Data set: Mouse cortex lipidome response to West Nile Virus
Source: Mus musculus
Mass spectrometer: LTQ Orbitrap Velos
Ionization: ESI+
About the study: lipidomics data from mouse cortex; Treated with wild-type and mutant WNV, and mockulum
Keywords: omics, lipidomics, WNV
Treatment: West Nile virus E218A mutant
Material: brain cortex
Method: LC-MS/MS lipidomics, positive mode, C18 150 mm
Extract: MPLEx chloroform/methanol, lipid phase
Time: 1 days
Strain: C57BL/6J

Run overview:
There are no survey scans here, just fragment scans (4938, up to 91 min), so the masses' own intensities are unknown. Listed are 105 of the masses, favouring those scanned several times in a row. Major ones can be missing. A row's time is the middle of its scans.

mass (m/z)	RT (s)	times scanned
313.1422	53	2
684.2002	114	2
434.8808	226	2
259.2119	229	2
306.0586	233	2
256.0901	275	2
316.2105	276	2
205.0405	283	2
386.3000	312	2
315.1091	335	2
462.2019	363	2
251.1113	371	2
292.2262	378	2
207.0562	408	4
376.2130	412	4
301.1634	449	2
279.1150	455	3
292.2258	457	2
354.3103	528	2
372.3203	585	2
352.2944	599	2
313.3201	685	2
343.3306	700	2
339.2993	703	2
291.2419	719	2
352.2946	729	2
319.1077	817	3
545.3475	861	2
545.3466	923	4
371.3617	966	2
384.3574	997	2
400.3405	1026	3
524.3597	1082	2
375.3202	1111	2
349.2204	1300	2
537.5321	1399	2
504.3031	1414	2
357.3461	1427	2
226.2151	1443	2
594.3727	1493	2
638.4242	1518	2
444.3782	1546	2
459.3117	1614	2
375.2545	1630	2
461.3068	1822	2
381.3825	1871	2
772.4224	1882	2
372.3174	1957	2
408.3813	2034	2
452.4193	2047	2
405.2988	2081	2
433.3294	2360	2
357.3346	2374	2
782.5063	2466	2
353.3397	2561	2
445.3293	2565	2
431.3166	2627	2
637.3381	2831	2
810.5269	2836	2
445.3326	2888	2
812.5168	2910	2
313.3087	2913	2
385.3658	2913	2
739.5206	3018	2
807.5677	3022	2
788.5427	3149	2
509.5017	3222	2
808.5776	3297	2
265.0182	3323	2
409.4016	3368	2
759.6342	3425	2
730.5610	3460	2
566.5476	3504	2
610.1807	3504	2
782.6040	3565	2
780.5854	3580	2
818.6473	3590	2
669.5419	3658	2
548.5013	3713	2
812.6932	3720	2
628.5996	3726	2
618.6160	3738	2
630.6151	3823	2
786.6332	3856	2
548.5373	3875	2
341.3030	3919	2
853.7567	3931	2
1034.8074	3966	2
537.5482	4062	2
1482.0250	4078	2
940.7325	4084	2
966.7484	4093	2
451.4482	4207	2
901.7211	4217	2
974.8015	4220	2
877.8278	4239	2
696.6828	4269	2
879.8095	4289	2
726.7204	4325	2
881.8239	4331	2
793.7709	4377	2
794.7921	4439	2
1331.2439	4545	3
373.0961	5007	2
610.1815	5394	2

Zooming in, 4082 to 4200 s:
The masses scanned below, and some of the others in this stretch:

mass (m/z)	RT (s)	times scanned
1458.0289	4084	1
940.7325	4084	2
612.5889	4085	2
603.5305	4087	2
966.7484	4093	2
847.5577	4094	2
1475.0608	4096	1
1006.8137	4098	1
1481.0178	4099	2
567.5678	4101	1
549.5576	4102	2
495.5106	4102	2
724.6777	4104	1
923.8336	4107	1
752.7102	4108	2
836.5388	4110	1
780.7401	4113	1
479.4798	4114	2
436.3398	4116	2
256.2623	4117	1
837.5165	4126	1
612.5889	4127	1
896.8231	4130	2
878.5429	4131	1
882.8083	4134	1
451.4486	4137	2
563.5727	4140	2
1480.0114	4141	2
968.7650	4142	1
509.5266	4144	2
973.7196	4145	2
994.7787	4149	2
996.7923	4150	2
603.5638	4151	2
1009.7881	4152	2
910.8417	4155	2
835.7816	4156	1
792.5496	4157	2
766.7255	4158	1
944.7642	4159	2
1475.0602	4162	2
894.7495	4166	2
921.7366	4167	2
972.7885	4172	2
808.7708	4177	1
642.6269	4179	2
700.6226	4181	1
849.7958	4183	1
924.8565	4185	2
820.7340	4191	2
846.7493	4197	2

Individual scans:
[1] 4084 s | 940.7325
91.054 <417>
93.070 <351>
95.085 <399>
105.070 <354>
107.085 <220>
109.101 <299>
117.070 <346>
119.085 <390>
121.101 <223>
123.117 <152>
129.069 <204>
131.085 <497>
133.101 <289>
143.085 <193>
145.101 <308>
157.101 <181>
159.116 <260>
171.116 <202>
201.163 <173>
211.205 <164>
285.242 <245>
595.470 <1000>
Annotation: Level 3: TG 58:12 | C61H94O6 | [M+NH4]+.
Peak assignments: 91.054: C7H7+; 93.070: C7H9+; 95.085: C7H11+; 105.070: C8H9+; 107.085: C8H11+; 109.101: C8H13+; 117.070: C9H9+; 119.085: C9H11+; 121.101: C9H13+; 123.117: C9H15+; 129.069: C10H9+; 131.085: C10H11+; 133.101: C10H13+; 143.085: C11H11+; 145.101: C11H13+; 157.101: C12H13+; 159.116: C12H15+; 171.116: C13H15+; 201.163: C15H21+; 211.205: C14H27O+; 285.242: C17H33O3+; 595.470: C39H63O4+

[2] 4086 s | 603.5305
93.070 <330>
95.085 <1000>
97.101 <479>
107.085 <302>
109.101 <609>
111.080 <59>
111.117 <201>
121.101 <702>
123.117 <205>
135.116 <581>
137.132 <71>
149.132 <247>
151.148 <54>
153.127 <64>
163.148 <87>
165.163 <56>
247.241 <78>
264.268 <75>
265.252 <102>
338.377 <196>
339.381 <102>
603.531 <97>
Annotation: C39H71O4+; most likely C39H72O5 as [M+H-H2O]+. No structure assigned. Estimated probability 0.95. Likely class: Glycerolipids.
Peak assignments: 93.070: C7H9+; 95.085: C7H11+; 97.101: C7H13+; 107.085: C8H11+; 109.101: C8H13+; 111.080: C7H11O+; 111.117: C8H15+; 121.101: C9H13+; 123.117: C9H15+; 135.116: C10H15+; 137.132: C10H17+; 149.132: C11H17+; 151.148: C11H19+; 153.127: C10H17O+; 163.148: C12H19+; 165.163: C12H21+; 247.241: C18H31+; 265.252: C18H33O+; 603.531: precursor

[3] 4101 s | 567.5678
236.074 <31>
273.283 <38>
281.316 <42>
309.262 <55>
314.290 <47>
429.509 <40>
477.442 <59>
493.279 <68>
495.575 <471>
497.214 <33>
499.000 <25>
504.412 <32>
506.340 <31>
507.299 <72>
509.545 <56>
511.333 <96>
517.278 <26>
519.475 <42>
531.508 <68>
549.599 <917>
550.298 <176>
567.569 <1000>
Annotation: Best ion formula, uncertain: C37H75O3+. A better scan would help confirm this.

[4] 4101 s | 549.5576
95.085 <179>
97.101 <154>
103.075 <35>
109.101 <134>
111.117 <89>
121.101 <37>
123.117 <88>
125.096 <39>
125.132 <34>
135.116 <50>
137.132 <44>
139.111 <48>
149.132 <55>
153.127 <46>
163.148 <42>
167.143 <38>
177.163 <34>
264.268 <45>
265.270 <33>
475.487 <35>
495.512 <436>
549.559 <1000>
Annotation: Best ion formula, uncertain: C37H73O2+. A better scan would help confirm this. Estimated probability 0.75.
Peak assignments: 95.085: C7H11+; 97.101: C7H13+; 103.075: C5H11O2+; 109.101: C8H13+; 111.117: C8H15+; 121.101: C9H13+; 123.117: C9H15+; 125.096: C8H13O+; 125.132: C9H17+; 135.116: C10H15+; 137.132: C10H17+; 139.111: C9H15O+; 149.132: C11H17+; 153.127: C10H17O+; 163.148: C12H19+; 167.143: C11H19O+; 177.163: C13H21+; 475.487: C33H63O+ (loss of C4H10O); 495.512: C33H67O2+ (loss of C4H6); 549.559: precursor

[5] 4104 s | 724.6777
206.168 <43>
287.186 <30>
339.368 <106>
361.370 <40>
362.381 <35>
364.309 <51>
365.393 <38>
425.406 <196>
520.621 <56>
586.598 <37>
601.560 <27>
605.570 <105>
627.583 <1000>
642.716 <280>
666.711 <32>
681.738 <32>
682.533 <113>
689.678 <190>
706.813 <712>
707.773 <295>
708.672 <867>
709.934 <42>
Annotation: Best ion formula, uncertain: C45H90NO5+. A better scan would help confirm this. Some main peaks are unassigned, so the spectrum may be mixed.

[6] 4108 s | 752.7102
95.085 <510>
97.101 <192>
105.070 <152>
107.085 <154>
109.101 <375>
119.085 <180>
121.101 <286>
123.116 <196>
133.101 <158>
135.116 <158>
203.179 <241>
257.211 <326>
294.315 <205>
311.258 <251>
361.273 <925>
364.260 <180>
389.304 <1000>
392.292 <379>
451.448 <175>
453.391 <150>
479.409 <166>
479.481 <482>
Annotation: Best ion formula, uncertain: C47H94NO5+. Estimated probability 0.78.
Peak assignments: 95.085: C7H11+; 97.101: C7H13+; 105.070: C8H9+; 107.085: C8H11+; 109.101: C8H13+; 119.085: C9H11+; 121.101: C9H13+; 123.116: C9H15+; 133.101: C10H13+; 135.116: C10H15+; 203.179: C15H23+; 257.211: C15H29O3+; 294.315: C20H40N+; 311.258: C19H35O3+; 361.273: C23H37O3+; 389.304: C25H41O3+; 451.448: C30H59O2+; 453.391: C28H53O4+; 479.481: C32H63O2+

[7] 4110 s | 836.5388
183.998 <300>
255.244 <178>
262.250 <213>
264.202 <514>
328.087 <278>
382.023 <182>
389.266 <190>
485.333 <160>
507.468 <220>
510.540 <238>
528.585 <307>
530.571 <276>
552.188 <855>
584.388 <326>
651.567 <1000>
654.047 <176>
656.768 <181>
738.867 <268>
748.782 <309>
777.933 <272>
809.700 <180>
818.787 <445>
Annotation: Best ion formula, uncertain: C46H79NO10P+.

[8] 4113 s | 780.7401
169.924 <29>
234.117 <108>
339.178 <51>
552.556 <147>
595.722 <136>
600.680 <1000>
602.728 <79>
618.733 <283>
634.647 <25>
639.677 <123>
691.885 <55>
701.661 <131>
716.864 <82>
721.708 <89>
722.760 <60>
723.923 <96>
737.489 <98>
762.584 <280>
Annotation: Best ion formula, uncertain: C49H98NO5+.

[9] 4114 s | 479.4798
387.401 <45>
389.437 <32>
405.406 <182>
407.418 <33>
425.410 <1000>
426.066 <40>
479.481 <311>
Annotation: Best ion formula, uncertain: C32H63O2+. A better scan would help confirm this. Some main peaks are unassigned, so the spectrum may be mixed.

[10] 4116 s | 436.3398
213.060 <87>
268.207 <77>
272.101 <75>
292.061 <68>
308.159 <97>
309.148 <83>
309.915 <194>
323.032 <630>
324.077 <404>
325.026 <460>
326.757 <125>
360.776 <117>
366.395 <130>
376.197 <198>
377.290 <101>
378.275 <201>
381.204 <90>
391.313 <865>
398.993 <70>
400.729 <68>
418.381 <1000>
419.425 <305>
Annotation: Best ion formula, uncertain: C26H46NO4+. Some main peaks are unassigned, so the spectrum may be mixed.

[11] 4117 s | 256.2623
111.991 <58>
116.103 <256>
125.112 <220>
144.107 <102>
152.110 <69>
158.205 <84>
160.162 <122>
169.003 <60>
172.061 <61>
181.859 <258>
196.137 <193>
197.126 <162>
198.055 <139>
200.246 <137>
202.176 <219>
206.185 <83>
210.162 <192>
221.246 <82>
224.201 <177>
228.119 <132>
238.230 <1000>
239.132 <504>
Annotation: Best ion formula, uncertain: C16H34NO+.

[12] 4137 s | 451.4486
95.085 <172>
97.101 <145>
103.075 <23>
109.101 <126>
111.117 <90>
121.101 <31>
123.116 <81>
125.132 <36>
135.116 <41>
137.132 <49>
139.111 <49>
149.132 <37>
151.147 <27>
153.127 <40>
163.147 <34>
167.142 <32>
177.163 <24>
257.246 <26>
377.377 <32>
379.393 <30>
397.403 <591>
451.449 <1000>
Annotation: Level 4: C30H59O2+.
Peak assignments: 95.085: C7H11+; 97.101: C7H13+; 109.101: C8H13+; 111.117: C8H15+; 121.101: C9H13+; 123.116: C9H15+; 125.132: C9H17+; 135.116: C10H15+; 137.132: C10H17+; 139.111: C9H15O+; 149.132: C11H17+; 151.147: C11H19+; 153.127: C10H17O+; 163.147: C12H19+; 167.142: C11H19O+; 257.246: C16H33O2+ (loss of C14H26); 377.377: C26H49O+ (loss of C4H10O); 379.393: C26H51O+ (loss of C4H8O); 397.403: C26H53O2+ (loss of C4H6); 451.449: precursor

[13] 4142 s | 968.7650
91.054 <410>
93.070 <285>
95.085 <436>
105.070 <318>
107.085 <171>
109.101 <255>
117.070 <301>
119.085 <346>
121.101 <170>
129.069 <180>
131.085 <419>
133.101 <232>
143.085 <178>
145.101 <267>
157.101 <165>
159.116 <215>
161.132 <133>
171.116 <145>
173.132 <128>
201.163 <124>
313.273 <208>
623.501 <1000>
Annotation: triacylglycerol; TG 60:12; C63H98O6; [M+NH4]+.
Peak assignments: 91.054: C7H7+; 93.070: C7H9+; 95.085: C7H11+; 105.070: C8H9+; 107.085: C8H11+; 109.101: C8H13+; 117.070: C9H9+; 119.085: C9H11+; 121.101: C9H13+; 129.069: C10H9+; 131.085: C10H11+; 133.101: C10H13+; 143.085: C11H11+; 145.101: C11H13+; 157.101: C12H13+; 159.116: C12H15+; 161.132: C12H17+; 171.116: C13H15+; 173.132: C13H17+; 201.163: C15H21+; 313.273: C19H37O3+; 623.501: C41H67O4+

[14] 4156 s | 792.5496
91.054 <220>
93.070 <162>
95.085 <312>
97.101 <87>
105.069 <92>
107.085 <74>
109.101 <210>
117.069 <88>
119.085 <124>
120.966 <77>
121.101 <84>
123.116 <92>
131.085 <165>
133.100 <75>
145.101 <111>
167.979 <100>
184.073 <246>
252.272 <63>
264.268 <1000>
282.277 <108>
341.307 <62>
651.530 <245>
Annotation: Composition C45H79NO8P+; not identified further. Estimated probability 1.00. Likely class: Glycerophospholipids.
Peak assignments: 91.054: C7H7+; 93.070: C7H9+; 95.085: C7H11+; 97.101: C7H13+; 105.069: C8H9+; 107.085: C8H11+; 109.101: C8H13+; 117.069: C9H9+; 119.085: C9H11+; 121.101: C9H13+; 123.116: C9H15+; 131.085: C10H11+; 133.100: C10H13+; 145.101: C11H13+; 184.073: C5H15NO4P+; 264.268: C18H34N+; 282.277: C18H36NO+

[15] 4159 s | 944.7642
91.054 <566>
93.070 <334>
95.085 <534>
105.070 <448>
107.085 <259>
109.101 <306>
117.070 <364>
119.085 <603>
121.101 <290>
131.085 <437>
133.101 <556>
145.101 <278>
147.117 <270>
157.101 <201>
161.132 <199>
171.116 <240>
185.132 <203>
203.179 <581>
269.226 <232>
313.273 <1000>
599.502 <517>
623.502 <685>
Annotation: [M+NH4]+ of TG 58:10, C61H98O6 (rule-based lipid annotation). Sum composition; the individual chains are not resolved.
Peak assignments: 91.054: C7H7+; 93.070: C7H9+; 95.085: C7H11+; 105.070: C8H9+; 107.085: C8H11+; 109.101: C8H13+; 117.070: C9H9+; 119.085: C9H11+; 121.101: C9H13+; 131.085: C10H11+; 133.101: C10H13+; 145.101: C11H13+; 147.117: C11H15+; 157.101: C12H13+; 161.132: C12H17+; 171.116: C13H15+; 185.132: C14H17+; 203.179: C15H23+; 269.226: C20H29+; 313.273: C19H37O3+; 599.502: C39H67O4+; 623.502: C41H67O4+

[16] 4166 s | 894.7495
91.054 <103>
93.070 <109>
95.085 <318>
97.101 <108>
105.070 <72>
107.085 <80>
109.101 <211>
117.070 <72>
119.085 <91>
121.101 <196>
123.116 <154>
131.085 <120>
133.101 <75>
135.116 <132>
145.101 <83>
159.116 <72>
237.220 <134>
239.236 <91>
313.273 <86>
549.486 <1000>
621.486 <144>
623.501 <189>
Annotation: [M+NH4]+ of TG 54:7, C57H96O6 (rule-based lipid annotation). Only the total of carbons and double bonds is known.
Peak assignments: 91.054: C7H7+; 93.070: C7H9+; 95.085: C7H11+; 97.101: C7H13+; 105.070: C8H9+; 107.085: C8H11+; 109.101: C8H13+; 117.070: C9H9+; 119.085: C9H11+; 121.101: C9H13+; 123.116: C9H15+; 131.085: C10H11+; 133.101: C10H13+; 135.116: C10H15+; 145.101: C11H13+; 159.116: C12H15+; 237.220: C16H29O+; 239.236: C16H31O+; 313.273: C19H37O3+; 549.486: C35H65O4+; 621.486: C41H65O4+; 623.501: C41H67O4+

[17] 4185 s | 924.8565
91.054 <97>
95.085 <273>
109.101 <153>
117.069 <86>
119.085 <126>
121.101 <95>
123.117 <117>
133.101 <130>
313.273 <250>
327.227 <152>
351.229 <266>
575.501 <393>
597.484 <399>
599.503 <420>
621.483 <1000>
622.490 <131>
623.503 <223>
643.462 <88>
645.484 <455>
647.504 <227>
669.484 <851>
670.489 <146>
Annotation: Low-mass fragments fit 133.101 C10H13+, 123.117 C9H15+, 121.101 C9H13+, 119.085 C9H11+, 117.069 C9H9+, 109.101 C8H13+, 95.085 C7H11+, 91.054 C7H7+. No confident formula. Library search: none.

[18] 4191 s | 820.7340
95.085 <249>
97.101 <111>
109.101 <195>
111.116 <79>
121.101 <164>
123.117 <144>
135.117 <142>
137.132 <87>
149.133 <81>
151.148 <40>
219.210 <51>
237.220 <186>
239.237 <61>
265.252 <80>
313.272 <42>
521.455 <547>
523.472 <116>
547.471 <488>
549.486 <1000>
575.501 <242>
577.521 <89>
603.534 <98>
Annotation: Level 3: TG 48:2 | C51H94O6 | [M+NH4]+.
Peak assignments: 95.085: C7H11+; 97.101: C7H13+; 109.101: C8H13+; 111.116: C8H15+; 121.101: C9H13+; 123.117: C9H15+; 135.117: C10H15+; 137.132: C10H17+; 149.133: C11H17+; 151.148: C11H19+; 219.210: C16H27+; 237.220: C16H29O+; 239.237: C16H31O+; 265.252: C18H33O+; 313.272: C19H37O3+; 521.455: C33H61O4+; 523.472: C33H63O4+; 547.471: C35H63O4+; 549.486: C35H65O4+; 575.501: C37H67O4+; 577.521: C37H69O4+; 603.534: C39H71O4+

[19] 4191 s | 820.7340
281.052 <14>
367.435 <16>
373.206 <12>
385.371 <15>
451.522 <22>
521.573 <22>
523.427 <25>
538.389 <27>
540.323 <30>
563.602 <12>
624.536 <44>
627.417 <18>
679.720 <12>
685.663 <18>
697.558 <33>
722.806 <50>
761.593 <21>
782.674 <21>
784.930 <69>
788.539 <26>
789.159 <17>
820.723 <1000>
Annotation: Composition C51H98NO6+; not identified further. A better scan would help confirm this.

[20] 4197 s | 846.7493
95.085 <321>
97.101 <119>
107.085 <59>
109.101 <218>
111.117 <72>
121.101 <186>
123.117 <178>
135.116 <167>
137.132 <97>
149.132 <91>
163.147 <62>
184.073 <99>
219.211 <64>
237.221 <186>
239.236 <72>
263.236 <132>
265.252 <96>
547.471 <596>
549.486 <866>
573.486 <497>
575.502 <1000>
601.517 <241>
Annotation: [M+NH4]+ of TG 50:3, C53H96O6 (rule-based lipid annotation).
Peak assignments: 95.085: C7H11+; 97.101: C7H13+; 107.085: C8H11+; 109.101: C8H13+; 111.117: C8H15+; 121.101: C9H13+; 123.117: C9H15+; 135.116: C10H15+; 137.132: C10H17+; 149.132: C11H17+; 163.147: C12H19+; 219.211: C16H27+; 237.221: C16H29O+; 239.236: C16H31O+; 263.236: C18H31O+; 265.252: C18H33O+; 547.471: C35H63O4+; 549.486: C35H65O4+; 573.486: C37H65O4+; 575.502: C37H67O4+; 601.517: C39H69O4+

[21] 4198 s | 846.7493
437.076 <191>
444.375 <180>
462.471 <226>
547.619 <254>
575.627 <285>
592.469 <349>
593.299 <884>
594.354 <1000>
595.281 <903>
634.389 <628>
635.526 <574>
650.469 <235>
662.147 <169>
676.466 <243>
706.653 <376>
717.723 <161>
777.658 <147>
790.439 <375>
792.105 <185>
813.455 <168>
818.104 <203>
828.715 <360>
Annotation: Best ion formula, uncertain: C53H100NO6+.

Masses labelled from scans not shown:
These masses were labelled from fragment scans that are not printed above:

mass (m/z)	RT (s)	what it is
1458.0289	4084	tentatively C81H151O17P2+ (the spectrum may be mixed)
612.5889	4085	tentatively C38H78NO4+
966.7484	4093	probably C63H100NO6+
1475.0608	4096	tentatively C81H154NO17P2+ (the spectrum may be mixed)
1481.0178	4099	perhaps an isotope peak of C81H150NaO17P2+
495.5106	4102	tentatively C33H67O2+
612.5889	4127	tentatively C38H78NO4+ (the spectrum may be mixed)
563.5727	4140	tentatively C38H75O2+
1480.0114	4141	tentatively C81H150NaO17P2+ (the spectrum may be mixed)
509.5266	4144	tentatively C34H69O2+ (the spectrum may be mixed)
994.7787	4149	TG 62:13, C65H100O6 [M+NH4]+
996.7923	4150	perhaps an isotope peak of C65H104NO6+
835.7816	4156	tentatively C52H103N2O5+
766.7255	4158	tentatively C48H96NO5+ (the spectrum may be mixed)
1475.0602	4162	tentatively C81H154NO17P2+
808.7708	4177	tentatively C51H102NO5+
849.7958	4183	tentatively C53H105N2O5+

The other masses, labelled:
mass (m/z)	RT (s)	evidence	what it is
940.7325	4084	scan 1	TG 58:12, C61H94O6 [M+NH4]+
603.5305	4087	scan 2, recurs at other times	probably C39H72O5 [M+H-H2O]+ (perhaps background, or a peak's tail)
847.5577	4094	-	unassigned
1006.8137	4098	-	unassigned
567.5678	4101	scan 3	tentatively C37H75O3+
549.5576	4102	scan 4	tentatively C37H73O2+
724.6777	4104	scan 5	tentatively C45H90NO5+ (the spectrum may be mixed)
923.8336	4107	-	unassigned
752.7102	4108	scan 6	tentatively C47H94NO5+
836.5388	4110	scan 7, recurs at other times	tentatively C46H79NO10P+ (perhaps background, or a peak's tail)
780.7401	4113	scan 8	tentatively C49H98NO5+
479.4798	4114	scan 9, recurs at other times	tentatively C32H63O2+ (the spectrum may be mixed) (perhaps background, or a peak's tail)
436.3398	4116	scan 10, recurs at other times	tentatively C26H46NO4+ (the spectrum may be mixed) (perhaps background, or a peak's tail)
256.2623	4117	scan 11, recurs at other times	tentatively C16H34NO+ (perhaps background, or a peak's tail)
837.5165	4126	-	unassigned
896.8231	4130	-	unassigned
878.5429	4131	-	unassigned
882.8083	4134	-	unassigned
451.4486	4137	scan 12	C30H59O2+
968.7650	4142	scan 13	TG 60:12, C63H98O6 [M+NH4]+
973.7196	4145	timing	probably [M+Na]+ of the molecule that gives 968.7650 (TG 60:12)
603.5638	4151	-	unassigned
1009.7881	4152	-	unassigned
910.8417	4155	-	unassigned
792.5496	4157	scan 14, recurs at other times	C45H79NO8P+ (perhaps background, or a peak's tail)
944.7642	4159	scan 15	TG 58:10, C61H98O6 [M+NH4]+
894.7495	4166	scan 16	TG 54:7, C57H96O6 [M+NH4]+
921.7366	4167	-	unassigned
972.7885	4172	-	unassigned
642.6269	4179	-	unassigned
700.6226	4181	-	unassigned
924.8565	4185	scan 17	unassigned
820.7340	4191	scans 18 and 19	TG 48:2, C51H94O6 [M+NH4]+
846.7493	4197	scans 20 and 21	TG 50:3, C53H96O6 [M+NH4]+

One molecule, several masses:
- At 4142 s, 2 masses probably come from one molecule, TG 60:12 (C63H98O6): 968.7650 [M+NH4]+ and 973.7196 [M+Na]+.